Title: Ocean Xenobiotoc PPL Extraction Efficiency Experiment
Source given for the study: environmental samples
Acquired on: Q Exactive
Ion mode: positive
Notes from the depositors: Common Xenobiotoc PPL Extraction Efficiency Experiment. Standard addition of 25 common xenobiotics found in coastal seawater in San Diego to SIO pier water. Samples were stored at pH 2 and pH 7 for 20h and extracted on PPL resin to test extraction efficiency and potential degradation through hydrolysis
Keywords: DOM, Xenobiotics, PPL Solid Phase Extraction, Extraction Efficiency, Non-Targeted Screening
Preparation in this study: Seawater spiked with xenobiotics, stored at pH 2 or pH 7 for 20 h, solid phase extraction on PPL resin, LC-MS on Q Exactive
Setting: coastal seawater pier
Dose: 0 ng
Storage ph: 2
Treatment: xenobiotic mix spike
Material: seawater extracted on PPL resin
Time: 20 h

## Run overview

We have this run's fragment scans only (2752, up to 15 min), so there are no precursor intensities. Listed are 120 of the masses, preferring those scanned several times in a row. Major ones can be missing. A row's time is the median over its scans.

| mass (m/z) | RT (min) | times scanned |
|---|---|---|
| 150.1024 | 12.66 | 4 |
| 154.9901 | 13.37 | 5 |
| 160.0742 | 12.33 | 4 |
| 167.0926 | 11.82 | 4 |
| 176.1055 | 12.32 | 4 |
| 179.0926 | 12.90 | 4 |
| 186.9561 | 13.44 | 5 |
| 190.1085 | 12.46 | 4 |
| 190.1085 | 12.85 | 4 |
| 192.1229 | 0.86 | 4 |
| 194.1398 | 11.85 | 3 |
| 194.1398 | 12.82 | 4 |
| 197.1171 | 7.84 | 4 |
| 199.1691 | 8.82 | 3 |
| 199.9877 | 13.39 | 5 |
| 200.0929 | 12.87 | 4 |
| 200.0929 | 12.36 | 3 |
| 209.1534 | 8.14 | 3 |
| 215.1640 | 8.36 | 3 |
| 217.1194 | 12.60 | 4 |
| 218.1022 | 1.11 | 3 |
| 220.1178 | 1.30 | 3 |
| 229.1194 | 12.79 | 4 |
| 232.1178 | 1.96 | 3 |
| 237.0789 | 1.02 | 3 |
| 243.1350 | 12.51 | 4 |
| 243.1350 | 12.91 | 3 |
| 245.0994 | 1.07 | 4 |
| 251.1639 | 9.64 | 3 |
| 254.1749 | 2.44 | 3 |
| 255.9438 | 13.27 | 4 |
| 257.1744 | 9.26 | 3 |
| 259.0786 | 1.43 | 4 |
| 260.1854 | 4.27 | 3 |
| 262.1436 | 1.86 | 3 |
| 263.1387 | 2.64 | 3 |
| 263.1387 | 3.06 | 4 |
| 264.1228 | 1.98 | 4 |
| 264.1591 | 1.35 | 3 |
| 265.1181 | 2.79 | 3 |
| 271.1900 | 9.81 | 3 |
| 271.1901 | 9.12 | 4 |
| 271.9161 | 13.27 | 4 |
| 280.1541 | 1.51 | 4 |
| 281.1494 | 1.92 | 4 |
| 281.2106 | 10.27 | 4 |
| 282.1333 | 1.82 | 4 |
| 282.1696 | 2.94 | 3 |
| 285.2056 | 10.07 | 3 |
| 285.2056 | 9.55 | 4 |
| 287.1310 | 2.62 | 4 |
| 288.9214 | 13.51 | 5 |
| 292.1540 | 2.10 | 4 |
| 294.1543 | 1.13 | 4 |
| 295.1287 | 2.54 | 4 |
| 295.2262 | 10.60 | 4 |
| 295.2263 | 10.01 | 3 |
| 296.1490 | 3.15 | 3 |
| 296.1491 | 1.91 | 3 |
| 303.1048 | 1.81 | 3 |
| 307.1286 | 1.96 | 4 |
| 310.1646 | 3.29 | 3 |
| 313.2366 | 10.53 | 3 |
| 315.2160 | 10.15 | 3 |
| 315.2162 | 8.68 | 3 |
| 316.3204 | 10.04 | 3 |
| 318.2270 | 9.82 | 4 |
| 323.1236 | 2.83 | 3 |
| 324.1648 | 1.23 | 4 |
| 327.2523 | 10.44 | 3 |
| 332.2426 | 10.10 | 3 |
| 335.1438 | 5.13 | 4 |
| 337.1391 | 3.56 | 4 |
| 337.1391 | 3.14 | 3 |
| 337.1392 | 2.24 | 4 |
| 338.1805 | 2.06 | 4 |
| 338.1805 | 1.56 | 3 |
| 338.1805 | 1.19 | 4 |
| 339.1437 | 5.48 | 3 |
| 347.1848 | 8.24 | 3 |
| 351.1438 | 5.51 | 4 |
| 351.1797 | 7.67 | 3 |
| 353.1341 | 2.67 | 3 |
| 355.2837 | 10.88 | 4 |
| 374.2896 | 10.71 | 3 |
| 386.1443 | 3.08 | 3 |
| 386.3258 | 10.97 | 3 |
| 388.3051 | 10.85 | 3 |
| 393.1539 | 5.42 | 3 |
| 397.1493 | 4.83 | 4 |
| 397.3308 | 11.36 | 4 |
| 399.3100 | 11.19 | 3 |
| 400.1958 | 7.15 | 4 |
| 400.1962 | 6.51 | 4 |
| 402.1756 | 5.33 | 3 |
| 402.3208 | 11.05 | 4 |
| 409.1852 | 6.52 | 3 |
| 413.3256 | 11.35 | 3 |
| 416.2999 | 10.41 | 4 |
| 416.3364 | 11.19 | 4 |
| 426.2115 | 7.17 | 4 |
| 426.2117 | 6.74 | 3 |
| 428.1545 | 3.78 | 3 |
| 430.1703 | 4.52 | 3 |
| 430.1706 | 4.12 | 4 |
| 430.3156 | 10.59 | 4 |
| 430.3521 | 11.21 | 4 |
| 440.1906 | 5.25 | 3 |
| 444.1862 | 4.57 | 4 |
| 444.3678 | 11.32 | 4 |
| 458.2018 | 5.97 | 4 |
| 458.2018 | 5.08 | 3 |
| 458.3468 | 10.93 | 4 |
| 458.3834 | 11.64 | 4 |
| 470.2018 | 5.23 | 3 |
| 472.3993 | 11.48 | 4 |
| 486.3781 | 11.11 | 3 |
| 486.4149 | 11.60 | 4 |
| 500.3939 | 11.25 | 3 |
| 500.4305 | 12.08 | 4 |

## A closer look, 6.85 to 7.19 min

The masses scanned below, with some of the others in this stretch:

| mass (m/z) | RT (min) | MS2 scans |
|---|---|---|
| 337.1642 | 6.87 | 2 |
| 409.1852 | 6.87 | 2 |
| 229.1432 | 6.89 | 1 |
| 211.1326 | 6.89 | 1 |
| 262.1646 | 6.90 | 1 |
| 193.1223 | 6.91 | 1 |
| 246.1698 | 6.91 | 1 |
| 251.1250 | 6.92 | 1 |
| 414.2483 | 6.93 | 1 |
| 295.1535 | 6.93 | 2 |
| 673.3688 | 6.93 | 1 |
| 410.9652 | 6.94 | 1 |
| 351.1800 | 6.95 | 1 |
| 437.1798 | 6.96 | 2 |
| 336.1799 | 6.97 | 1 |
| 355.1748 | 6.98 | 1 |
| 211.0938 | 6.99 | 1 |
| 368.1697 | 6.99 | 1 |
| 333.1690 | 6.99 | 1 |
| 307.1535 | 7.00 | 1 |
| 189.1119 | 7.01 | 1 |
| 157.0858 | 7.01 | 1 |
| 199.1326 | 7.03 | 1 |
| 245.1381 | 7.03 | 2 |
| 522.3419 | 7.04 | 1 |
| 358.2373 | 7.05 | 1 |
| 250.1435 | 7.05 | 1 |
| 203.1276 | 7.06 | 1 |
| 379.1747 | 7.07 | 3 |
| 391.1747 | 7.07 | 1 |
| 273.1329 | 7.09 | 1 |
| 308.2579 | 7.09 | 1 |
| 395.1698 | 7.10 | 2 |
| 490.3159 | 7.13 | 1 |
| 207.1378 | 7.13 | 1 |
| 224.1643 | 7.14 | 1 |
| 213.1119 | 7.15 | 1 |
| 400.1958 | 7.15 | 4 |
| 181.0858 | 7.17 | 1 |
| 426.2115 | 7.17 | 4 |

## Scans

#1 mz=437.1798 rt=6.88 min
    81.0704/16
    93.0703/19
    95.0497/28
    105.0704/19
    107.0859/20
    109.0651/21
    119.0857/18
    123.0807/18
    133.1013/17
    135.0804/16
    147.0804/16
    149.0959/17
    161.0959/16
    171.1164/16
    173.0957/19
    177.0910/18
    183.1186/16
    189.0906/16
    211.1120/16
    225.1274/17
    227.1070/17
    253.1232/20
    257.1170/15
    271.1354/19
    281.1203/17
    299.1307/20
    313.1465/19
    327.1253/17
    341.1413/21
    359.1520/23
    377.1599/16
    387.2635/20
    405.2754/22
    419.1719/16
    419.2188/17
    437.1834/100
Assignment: Tentative composition C22H29O9+. Confidence 0.66.
Annotated peaks: 81.0704 C6H9+; 93.0703 C7H9+; 95.0497 C6H7O+; 105.0704 C8H9+; 107.0859 C8H11+; 109.0651 C7H9O+; 119.0857 C9H11+; 123.0807 C8H11O+; 135.0804 C9H11O+; 147.0804 C10H11O+; 149.0959 C10H13O+; 161.0959 C11H13O+; 171.1164 C13H15+; 173.0957 C12H13O+; 177.0910 C11H13O2+; 189.0906 C12H13O2+; 211.1120 C15H15O+; 225.1274 C16H17O+; 227.1070 C15H15O2+; 253.1232 C17H17O2+; 257.1170 C16H17O3+; 377.1599 C20H25O7+ (C2H4O2 lost); 419.1719 C22H27O8+ (H2O lost); 437.1834 precursor

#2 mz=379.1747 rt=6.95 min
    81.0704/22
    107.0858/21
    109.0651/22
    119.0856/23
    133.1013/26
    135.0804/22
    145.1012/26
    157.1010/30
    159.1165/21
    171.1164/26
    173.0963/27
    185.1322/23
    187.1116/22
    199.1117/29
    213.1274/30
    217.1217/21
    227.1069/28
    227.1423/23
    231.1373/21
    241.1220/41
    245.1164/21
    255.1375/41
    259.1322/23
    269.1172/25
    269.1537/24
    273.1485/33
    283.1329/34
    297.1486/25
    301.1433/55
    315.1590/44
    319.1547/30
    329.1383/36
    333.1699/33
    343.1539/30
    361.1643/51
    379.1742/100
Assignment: Ion formula C20H27O7+; adduct and structure open. Confidence 1.00.
Annotated peaks: 81.0704 C6H9+; 107.0858 C8H11+; 109.0651 C7H9O+; 119.0856 C9H11+; 135.0804 C9H11O+; 145.1012 C11H13+; 157.1010 C12H13+; 159.1165 C12H15+; 171.1164 C13H15+; 173.0963 C12H13O+; 185.1322 C14H17+; 187.1116 C13H15O+; 199.1117 C14H15O+; 213.1274 C15H17O+; 227.1069 C15H15O2+; 241.1220 C16H17O2+; 269.1172 C17H17O3+; 269.1537 C18H21O2+; 273.1485 C17H21O3+; 283.1329 C18H19O3+; 297.1486 C19H21O3+; 301.1433 C18H21O4+ (C2H6O3 lost); 315.1590 C19H23O4+ (CH2O2 + H2O lost); 319.1547 C18H23O5+ (C2H4O2 lost); 329.1383 C19H21O5+; 333.1699 C19H25O5+ (CH2O2 lost); 343.1539 C20H23O5+ (2 H2O lost); 379.1742 precursor

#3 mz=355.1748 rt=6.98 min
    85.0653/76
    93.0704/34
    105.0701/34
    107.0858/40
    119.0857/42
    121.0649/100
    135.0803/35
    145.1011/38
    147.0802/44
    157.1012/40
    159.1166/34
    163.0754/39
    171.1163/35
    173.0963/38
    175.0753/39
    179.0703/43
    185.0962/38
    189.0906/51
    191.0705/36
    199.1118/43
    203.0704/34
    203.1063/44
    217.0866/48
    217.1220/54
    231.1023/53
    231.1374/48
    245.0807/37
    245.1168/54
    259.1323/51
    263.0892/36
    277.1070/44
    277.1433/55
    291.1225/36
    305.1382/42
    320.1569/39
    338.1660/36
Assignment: C18H27O7+; most likely C18H26O7 as [M+H]+. No structure assigned. Confidence 0.92.
Annotated peaks: 85.0653 C5H9O+; 93.0704 C7H9+; 105.0701 C8H9+; 107.0858 C8H11+; 119.0857 C9H11+; 121.0649 C8H9O+; 135.0803 C9H11O+; 145.1011 C11H13+; 147.0802 C10H11O+; 157.1012 C12H13+; 159.1166 C12H15+; 163.0754 C10H11O2+; 173.0963 C12H13O+; 175.0753 C11H11O2+; 179.0703 C10H11O3+; 185.0962 C13H13O+; 189.0906 C12H13O2+; 191.0705 C11H11O3+; 203.1063 C13H15O2+; 217.1220 C14H17O2+; 277.1070 C15H17O5+; 277.1433 C16H21O4+ (C2H6O3 lost); 291.1225 C16H19O5+; 305.1382 C17H21O5+

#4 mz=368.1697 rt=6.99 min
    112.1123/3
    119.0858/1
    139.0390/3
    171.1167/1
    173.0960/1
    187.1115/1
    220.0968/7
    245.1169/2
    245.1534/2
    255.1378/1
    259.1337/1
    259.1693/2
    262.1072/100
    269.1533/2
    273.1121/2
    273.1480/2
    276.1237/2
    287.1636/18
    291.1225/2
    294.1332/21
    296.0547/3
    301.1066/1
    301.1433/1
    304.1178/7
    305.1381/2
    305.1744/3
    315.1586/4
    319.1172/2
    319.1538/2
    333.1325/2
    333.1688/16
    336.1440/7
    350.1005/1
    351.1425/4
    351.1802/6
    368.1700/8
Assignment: Tentative composition C18H26NO7+. Confidence 0.62.
Annotated peaks: 220.0968 C12H14NO3+; 262.1072 C14H16NO4+; 304.1178 C16H18NO5+; 336.1440 C17H22NO6+ (CH4O lost); 368.1700 precursor

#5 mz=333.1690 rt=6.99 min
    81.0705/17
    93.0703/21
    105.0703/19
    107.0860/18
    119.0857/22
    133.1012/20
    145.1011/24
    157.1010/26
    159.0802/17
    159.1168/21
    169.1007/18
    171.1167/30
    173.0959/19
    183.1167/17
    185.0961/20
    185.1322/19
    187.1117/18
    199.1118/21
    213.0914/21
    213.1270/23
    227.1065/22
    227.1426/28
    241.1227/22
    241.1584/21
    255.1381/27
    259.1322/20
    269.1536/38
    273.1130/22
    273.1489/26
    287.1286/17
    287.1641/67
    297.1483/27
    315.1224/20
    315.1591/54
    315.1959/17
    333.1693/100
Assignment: Ion formula C19H25O5+; adduct and structure open. Confidence 1.00.
Annotated peaks: 81.0705 C6H9+; 93.0703 C7H9+; 105.0703 C8H9+; 107.0860 C8H11+; 119.0857 C9H11+; 145.1011 C11H13+; 157.1010 C12H13+; 159.0802 C11H11O+; 159.1168 C12H15+; 169.1007 C13H13+; 171.1167 C13H15+; 173.0959 C12H13O+; 183.1167 C14H15+; 185.0961 C13H13O+; 185.1322 C14H17+; 187.1117 C13H15O+; 199.1118 C14H15O+; 213.0914 C14H13O2+; 213.1270 C15H17O+; 227.1065 C15H15O2+; 241.1227 C16H17O2+ (C3H8O3 lost); 241.1584 C17H21O+ (C2H4O4 lost); 255.1381 C17H19O2+ (C2H6O3 lost); 269.1536 C18H21O2+ (CH2O2 + H2O lost); 273.1130 C16H17O4+ (C3H8O lost); 273.1489 C17H21O3+ (C2H4O2 lost); 287.1286 C17H19O4+ (C2H6O lost); 287.1641 C18H23O3+ (CH2O2 lost); 297.1483 C19H21O3+ (2 H2O lost); 315.1591 C19H23O4+ (H2O lost); 333.1693 precursor

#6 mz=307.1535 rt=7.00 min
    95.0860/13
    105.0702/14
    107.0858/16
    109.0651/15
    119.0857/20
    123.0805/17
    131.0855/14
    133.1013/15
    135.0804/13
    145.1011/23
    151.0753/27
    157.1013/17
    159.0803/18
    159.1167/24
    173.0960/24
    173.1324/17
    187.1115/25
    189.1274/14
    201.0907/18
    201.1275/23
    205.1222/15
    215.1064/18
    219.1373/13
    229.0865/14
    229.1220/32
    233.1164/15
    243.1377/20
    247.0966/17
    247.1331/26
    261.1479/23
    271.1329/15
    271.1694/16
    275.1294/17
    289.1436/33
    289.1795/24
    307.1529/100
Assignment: Ion formula C17H23O5+; adduct and structure open. Confidence 1.00.
Possible structures for C17H22O5 [M+H]+ (probability): Tenulin, CC1CC2OC(=O)C3(C)C2C(OC3(C)O)C2(C)C(=O)C=CC12 (0.12); not listed (0.88)
Annotated peaks: 95.0860 C7H11+; 105.0702 C8H9+; 107.0858 C8H11+; 109.0651 C7H9O+; 119.0857 C9H11+; 123.0805 C8H11O+; 131.0855 C10H11+; 135.0804 C9H11O+; 145.1011 C11H13+; 151.0753 C9H11O2+; 157.1013 C12H13+; 159.0803 C11H11O+; 159.1167 C12H15+; 173.0960 C12H13O+; 173.1324 C13H17+; 187.1115 C13H15O+; 189.1274 C13H17O+; 201.0907 C13H13O2+; 201.1275 C14H17O+; 205.1222 C13H17O2+; 215.1064 C14H15O2+ (C3H8O3 lost); 229.0865 C14H13O3+; 229.1220 C15H17O2+ (C2H6O3 lost); 243.1377 C16H19O2+ (CH2O2 + H2O lost); 247.0966 C14H15O4+ (C3H8O lost); 247.1331 C15H19O3+ (C2H4O2 lost); 271.1329 C17H19O3+ (2 H2O lost); 275.1294 C16H19O4+ (CH4O lost); 289.1436 C17H21O4+ (H2O lost); 307.1529 precursor

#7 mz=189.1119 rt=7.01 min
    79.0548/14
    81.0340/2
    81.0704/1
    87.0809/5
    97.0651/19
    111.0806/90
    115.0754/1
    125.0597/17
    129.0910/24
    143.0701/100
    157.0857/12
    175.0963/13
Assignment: C9H17O4+; most likely C9H16O4 as [M+H]+. No structure assigned. Confidence 0.97.
Annotated peaks: 79.0548 C6H7+; 87.0809 C5H11O+; 97.0651 C6H9O+ (C3H8O3 lost); 111.0806 C7H11O+ (C2H6O3 lost); 125.0597 C7H9O2+; 129.0910 C7H13O2+ (C2H4O2 lost); 143.0701 C7H11O3+ (C2H6O lost); 157.0857 C8H13O3+ (CH4O lost); 175.0963 C8H15O4+ (CH2 lost)

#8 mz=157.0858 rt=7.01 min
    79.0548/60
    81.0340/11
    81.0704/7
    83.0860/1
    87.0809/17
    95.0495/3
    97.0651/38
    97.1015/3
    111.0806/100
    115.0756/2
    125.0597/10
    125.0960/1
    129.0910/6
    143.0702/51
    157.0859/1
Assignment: Ion formula C8H13O3+; adduct and structure open. May be an in-source fragment. Confidence 1.00.
Annotated peaks: 79.0548 C6H7+ (C2H6O3 lost); 81.0340 C5H5O+ (C3H8O2 lost); 81.0704 C6H9+ (C2H4O3 lost); 87.0809 C5H11O+ (C3H2O2 lost); 97.0651 C6H9O+ (C2H4O2 lost); 111.0806 C7H11O+ (CH2O2 lost); 125.0597 C7H9O2+ (CH4O lost); 129.0910 C7H13O2+ (CO lost); 143.0702 C7H11O3+ (CH2 lost); 157.0859 precursor

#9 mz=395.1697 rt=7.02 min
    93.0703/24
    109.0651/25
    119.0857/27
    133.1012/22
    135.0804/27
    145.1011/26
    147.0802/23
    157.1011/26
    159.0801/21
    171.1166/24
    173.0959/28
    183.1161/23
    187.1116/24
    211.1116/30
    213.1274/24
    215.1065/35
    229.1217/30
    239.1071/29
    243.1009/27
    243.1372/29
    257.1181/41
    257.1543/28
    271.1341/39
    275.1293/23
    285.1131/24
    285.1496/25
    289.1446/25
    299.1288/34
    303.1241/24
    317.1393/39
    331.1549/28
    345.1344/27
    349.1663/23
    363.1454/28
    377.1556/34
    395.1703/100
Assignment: C20H27O8+; most likely C20H26O8 as [M+H]+. No structure assigned. Confidence 0.92.
Annotated peaks: 93.0703 C7H9+; 109.0651 C7H9O+; 119.0857 C9H11+; 135.0804 C9H11O+; 145.1011 C11H13+; 147.0802 C10H11O+; 157.1011 C12H13+; 159.0801 C11H11O+; 171.1166 C13H15+; 173.0959 C12H13O+; 187.1116 C13H15O+; 211.1116 C15H15O+; 213.1274 C15H17O+; 215.1065 C14H15O2+; 257.1181 C16H17O3+; 257.1543 C17H21O2+; 271.1341 C17H19O3+; 275.1293 C16H19O4+; 285.1131 C17H17O4+; 285.1496 C18H21O3+; 289.1446 C17H21O4+; 299.1288 C18H19O4+; 303.1241 C17H19O5+ (C3H8O3 lost); 317.1393 C18H21O5+ (C2H6O3 lost); 331.1549 C19H23O5+ (CH2O2 + H2O lost); 345.1344 C19H21O6+; 349.1663 C19H25O6+ (CH2O2 lost); 363.1454 C19H23O7+ (CH4O lost); 395.1703 precursor

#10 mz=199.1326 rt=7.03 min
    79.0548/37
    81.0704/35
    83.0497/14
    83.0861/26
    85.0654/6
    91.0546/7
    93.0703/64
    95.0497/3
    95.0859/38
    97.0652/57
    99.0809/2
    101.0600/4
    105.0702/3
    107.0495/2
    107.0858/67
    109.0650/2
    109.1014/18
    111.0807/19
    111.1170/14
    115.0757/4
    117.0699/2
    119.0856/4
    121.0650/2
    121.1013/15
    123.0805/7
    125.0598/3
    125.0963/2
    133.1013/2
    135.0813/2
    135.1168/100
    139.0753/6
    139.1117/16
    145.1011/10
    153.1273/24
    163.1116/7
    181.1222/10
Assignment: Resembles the [M+H-H2O]+ spectrum of 10-Hydroxydecanoic acid (O=C(O)CCCCCCCCCO, m/z 171.1380); the precursor differs by +CO. Ion formula C11H19O3+. The link is tentative.
Annotated peaks: 79.0548 C6H7+; 81.0704 C6H9+; 83.0497 C5H7O+; 83.0861 C6H11+; 85.0654 C5H9O+; 91.0546 C7H7+; 93.0703 C7H9+; 95.0497 C6H7O+; 95.0859 C7H11+; 97.0652 C6H9O+; 99.0809 C6H11O+; 101.0600 C5H9O2+ (C6H10O lost); 107.0495 C7H7O+; 107.0858 C8H11+ (C3H8O3 lost); 109.0650 C7H9O+ (C4H10O2 lost); 109.1014 C8H13+ (C3H6O3 lost); 111.0807 C7H11O+ (C4H8O2 lost); 111.1170 C8H15+ (C3H4O3 lost); 115.0757 C6H11O2+ (C5H8O lost); 117.0699 C9H9+; 121.0650 C8H9O+; 123.0805 C8H11O+ (C3H8O2 lost); 125.0598 C7H9O2+ (C4H10O lost); 135.0813 C9H11O+; 135.1168 C10H15+ (CH2O2 + H2O lost); 139.0753 C8H11O2+ (C3H8O lost); 139.1117 C9H15O+ (C2H4O2 lost); 153.1273 C10H17O+ (CH2O2 lost); 163.1116 C11H15O+ (2 H2O lost); 181.1222 C11H17O2+ (H2O lost)

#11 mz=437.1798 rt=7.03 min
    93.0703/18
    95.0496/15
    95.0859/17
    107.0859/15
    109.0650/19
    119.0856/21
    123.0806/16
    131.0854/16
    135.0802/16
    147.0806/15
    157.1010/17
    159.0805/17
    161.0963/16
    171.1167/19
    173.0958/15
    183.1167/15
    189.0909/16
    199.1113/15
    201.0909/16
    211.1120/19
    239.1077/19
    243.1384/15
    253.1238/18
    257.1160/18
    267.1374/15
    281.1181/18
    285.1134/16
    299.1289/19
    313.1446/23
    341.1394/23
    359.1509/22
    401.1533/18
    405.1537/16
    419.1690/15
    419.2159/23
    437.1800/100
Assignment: Tentative composition C22H29O9+. Confidence 0.63.
Annotated peaks: 93.0703 C7H9+; 95.0496 C6H7O+; 95.0859 C7H11+; 107.0859 C8H11+; 109.0650 C7H9O+; 119.0856 C9H11+; 123.0806 C8H11O+; 131.0854 C10H11+; 135.0802 C9H11O+; 147.0806 C10H11O+; 157.1010 C12H13+; 159.0805 C11H11O+; 161.0963 C11H13O+; 171.1167 C13H15+; 173.0958 C12H13O+; 183.1167 C14H15+; 189.0909 C12H13O2+; 199.1113 C14H15O+; 201.0909 C13H13O2+; 211.1120 C15H15O+; 239.1077 C16H15O2+; 243.1384 C16H19O2+; 253.1238 C17H17O2+; 285.1134 C17H17O4+; 299.1289 C18H19O4+; 313.1446 C19H21O4+; 341.1394 C20H21O5+; 359.1509 C20H23O6+ (C2H6O3 lost); 437.1800 precursor

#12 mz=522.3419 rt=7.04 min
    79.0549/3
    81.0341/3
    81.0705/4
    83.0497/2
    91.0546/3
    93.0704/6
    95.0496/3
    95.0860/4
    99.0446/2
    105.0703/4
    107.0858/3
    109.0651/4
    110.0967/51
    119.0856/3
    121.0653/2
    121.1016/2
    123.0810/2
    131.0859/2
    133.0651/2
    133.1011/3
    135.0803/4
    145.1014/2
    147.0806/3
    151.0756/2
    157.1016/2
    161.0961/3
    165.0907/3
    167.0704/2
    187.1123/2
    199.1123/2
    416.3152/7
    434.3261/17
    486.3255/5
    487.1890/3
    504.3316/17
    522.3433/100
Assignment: C29H48NO7+; most likely C29H47NO7 as [M+H]+. No structure assigned. Confidence 0.81.
Annotated peaks: 79.0549 C6H7+; 81.0341 C5H5O+; 81.0705 C6H9+; 91.0546 C7H7+; 93.0704 C7H9+; 95.0496 C6H7O+; 95.0860 C7H11+; 105.0703 C8H9+; 107.0858 C8H11+; 109.0651 C7H9O+; 110.0967 C7H12N+; 119.0856 C9H11+; 121.0653 C8H9O+; 133.0651 C9H9O+; 135.0803 C9H11O+; 145.1014 C11H13+; 147.0806 C10H11O+; 151.0756 C9H11O2+; 157.1016 C12H13+; 161.0961 C11H13O+; 165.0907 C10H13O2+; 187.1123 C13H15O+; 522.3433 precursor

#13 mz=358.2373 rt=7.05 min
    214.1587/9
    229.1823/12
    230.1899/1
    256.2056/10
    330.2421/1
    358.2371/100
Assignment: Tentative composition C22H32NO3+. Confidence 0.82.
Annotated peaks: 214.1587 C15H20N+; 229.1823 C16H23N+•; 358.2371 precursor

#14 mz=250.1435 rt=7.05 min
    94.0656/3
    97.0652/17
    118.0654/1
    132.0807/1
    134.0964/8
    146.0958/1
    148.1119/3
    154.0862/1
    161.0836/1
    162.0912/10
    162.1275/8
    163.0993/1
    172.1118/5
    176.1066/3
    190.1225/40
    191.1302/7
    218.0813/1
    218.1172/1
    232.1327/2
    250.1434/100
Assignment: Ion formula C14H20NO3+; adduct and structure open. Confidence 1.00.
Annotated peaks: 94.0656 C6H8N+; 97.0652 C6H9O+; 134.0964 C9H12N+; 148.1119 C10H14N+; 162.0912 C10H12NO+ (C4H8O2 lost); 162.1275 C11H16N+ (C3H4O3 lost); 172.1118 C12H14N+ (C2H6O3 lost); 176.1066 C11H14NO+ (C3H6O2 lost); 190.1225 C12H16NO+ (C2H4O2 lost); 191.1302 C12H17NO+•; 250.1434 precursor

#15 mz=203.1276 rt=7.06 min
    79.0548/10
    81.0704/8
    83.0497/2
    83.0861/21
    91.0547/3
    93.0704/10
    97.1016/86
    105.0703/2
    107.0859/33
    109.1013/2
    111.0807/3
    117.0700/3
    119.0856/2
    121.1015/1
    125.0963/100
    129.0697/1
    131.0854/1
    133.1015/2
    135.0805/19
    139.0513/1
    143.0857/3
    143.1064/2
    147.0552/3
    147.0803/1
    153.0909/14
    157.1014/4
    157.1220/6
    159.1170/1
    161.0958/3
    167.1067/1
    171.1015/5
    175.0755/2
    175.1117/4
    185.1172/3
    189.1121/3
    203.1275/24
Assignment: Tentatively COC(=O)CCCCCCCC(=O)O or a related isomer (C10H18O4, [M+H]+). Confidence 0.51.
Possible structures for C10H18O4 [M+H]+ (probability): COC(=O)CCCCCCCC(=O)O (0.44); Sebacic acid, O=C(O)CCCCCCCCC(=O)O (0.09); not listed (0.47)
Annotated peaks: 79.0548 C6H7+; 81.0704 C6H9+; 83.0861 C6H11+; 93.0704 C7H9+; 97.1016 C7H13+; 107.0859 C8H11+; 125.0963 C8H13O+ (C2H6O3 lost); 135.0805 C9H11O+; 153.0909 C9H13O2+; 157.1220 C9H17O2+ (CH2O2 lost); 171.1015 C9H15O3+ (CH4O lost); 203.1275 precursor

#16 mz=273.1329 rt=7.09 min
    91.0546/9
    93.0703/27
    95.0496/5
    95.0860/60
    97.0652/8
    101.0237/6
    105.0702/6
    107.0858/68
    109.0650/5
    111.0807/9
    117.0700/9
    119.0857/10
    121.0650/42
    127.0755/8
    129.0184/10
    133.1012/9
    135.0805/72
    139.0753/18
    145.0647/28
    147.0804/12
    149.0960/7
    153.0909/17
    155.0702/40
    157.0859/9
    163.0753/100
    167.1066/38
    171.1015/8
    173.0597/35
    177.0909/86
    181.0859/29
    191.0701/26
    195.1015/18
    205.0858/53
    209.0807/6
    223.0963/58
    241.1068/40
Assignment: C13H21O6+; most likely C13H20O6 as [M+H]+. No structure assigned. Confidence 0.98.
Annotated peaks: 91.0546 C7H7+; 93.0703 C7H9+; 95.0496 C6H7O+; 95.0860 C7H11+; 97.0652 C6H9O+; 101.0237 C4H5O3+; 105.0702 C8H9+; 107.0858 C8H11+; 109.0650 C7H9O+; 111.0807 C7H11O+; 117.0700 C9H9+; 119.0857 C9H11+; 121.0650 C8H9O+; 127.0755 C7H11O2+; 129.0184 C5H5O4+; 135.0805 C9H11O+; 139.0753 C8H11O2+; 145.0647 C10H9O+; 147.0804 C10H11O+; 149.0960 C10H13O+; 153.0909 C9H13O2+; 155.0702 C8H11O3+; 157.0859 C8H13O3+; 163.0753 C10H11O2+; 167.1066 C10H15O2+; 171.1015 C9H15O3+; 173.0597 C11H9O2+; 177.0909 C11H13O2+; 181.0859 C10H13O3+ (C3H8O3 lost); 191.0701 C11H11O3+; 195.1015 C11H15O3+ (C2H6O3 lost); 205.0858 C12H13O3+; 209.0807 C11H13O4+; 223.0963 C12H15O4+; 241.1068 C12H17O5+ (CH4O lost)

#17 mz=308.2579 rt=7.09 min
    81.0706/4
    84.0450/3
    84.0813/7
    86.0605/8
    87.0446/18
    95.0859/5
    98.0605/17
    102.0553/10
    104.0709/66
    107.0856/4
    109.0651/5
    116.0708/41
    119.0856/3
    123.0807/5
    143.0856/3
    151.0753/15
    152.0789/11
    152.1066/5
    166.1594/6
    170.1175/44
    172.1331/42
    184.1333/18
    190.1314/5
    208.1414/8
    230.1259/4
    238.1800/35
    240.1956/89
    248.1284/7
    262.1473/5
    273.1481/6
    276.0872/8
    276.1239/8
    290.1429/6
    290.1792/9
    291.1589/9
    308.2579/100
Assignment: Ion formula C19H34NO2+; adduct and structure open. Confidence 1.00.
Annotated peaks: 81.0706 C6H9+; 84.0813 C5H10N+; 86.0605 C4H8NO+; 87.0446 C4H7O2+; 95.0859 C7H11+; 98.0605 C5H8NO+; 102.0553 C4H8NO2+; 104.0709 C4H10NO2+; 107.0856 C8H11+; 109.0651 C7H9O+; 116.0708 C5H10NO2+; 123.0807 C8H11O+; 151.0753 C9H11O2+; 152.1066 C9H14NO+; 166.1594 C11H20N+; 170.1175 C9H16NO2+; 172.1331 C9H18NO2+; 184.1333 C10H18NO2+; 238.1800 C14H24NO2+ (C5H10 lost); 240.1956 C14H26NO2+ (C5H8 lost); 308.2579 precursor

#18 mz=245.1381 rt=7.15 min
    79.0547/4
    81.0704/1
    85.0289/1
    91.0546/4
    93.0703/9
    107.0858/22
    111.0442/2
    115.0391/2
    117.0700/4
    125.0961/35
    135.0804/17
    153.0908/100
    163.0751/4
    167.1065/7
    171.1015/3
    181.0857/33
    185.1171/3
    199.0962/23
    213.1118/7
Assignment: Tentatively dimethyl 4-oxodecanedioate, COC(=O)CCCCCC(=O)CCC(=O)OC or a related isomer (C12H20O5, [M+H]+). Confidence 0.52.
Possible structures for C12H20O5 [M+H]+ (probability): dimethyl 4-oxodecanedioate, COC(=O)CCCCCC(=O)CCC(=O)OC (0.38); dimethyl 5-oxodecanedioate, COC(=O)CCCCC(=O)CCCC(=O)OC (0.04); dimethyl 2-(3-oxobutyl)hexanedioate, COC(=O)CCCC(CCC(C)=O)C(=O)OC (0.03); not listed (0.55)
Annotated peaks: 91.0546 C7H7+; 93.0703 C7H9+; 107.0858 C8H11+; 117.0700 C9H9+; 125.0961 C8H13O+; 135.0804 C9H11O+; 153.0908 C9H13O2+ (C3H8O3 lost); 163.0751 C10H11O2+; 167.1065 C10H15O2+ (C2H6O3 lost); 181.0857 C10H13O3+; 199.0962 C10H15O4+ (C2H6O lost); 213.1118 C11H17O4+ (CH4O lost)

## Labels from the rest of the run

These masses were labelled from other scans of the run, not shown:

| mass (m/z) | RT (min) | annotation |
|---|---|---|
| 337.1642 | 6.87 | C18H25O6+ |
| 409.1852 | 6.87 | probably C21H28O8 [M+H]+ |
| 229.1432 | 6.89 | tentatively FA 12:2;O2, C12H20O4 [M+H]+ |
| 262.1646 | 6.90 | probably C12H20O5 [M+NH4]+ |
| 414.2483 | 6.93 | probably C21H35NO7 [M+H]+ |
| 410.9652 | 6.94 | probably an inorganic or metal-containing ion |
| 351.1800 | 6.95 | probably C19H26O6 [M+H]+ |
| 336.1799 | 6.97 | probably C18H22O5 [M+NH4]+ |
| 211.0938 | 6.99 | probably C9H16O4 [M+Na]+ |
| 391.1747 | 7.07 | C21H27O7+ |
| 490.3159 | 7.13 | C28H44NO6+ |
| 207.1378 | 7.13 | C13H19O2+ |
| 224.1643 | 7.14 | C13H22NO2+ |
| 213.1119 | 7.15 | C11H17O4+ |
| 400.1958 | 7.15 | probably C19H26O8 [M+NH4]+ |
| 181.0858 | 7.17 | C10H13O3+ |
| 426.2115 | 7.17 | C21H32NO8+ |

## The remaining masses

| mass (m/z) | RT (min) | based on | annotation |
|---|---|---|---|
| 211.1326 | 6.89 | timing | probably [M+H-H2O]+ of the molecule that gives 229.1432 (tentatively FA 12:2;O2) |
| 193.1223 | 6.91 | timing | probably [M+H-2H2O]+ of the molecule that gives 229.1432 (tentatively FA 12:2;O2) |
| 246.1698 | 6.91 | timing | probably [M+NH4]+ of the molecule that gives 229.1432 (tentatively FA 12:2;O2) |
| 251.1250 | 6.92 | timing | probably [M+Na]+ of the molecule that gives 229.1432 (tentatively FA 12:2;O2) |
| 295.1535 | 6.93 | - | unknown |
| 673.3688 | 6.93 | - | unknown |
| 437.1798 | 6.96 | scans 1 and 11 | tentatively C22H29O9+ |
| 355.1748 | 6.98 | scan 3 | probably C18H26O7 [M+H]+ |
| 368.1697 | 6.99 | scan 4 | tentatively C18H26NO7+ |
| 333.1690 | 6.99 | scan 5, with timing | probably [M+H-H2O]+ of the molecule that gives 351.1800 (C19H26O6) |
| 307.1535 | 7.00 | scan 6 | C17H23O5+ |
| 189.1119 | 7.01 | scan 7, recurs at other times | probably C9H16O4 [M+H]+ (perhaps background, or a peak's tail) |
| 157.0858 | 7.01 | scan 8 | C8H13O3+ |
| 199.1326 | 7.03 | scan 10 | C11H19O3+ |
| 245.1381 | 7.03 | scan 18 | tentatively dimethyl 4-oxodecanedioate or an isomer, C12H20O5 [M+H]+ |
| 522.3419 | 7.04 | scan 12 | probably C29H47NO7 [M+H]+ |
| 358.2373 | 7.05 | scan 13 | tentatively C22H32NO3+ |
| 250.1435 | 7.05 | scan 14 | C14H20NO3+ |
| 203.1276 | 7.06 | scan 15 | tentatively COC(=O)CCCCCCCC(=O)O or an isomer, C10H18O4 [M+H]+ |
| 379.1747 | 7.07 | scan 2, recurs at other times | C20H27O7+ (perhaps background, or a peak's tail) |
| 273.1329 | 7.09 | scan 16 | probably C13H20O6 [M+H]+ |
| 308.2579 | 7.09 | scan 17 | C19H34NO2+ |
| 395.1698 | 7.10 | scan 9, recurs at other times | probably C20H26O8 [M+H]+ (perhaps background, or a peak's tail) |

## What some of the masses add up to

- At 6.89 min, 5 masses probably come from one molecule, tentatively FA 12:2;O2 (C12H20O4): 229.1432 [M+H]+, 251.1250 [M+Na]+, 246.1698 [M+NH4]+, 211.1326 [M+H-H2O]+ and 193.1223 [M+H-2H2O]+.
- At 6.95 min, 2 masses probably come from one molecule, C19H26O6: 351.1800 [M+H]+ and 333.1690 [M+H-H2O]+.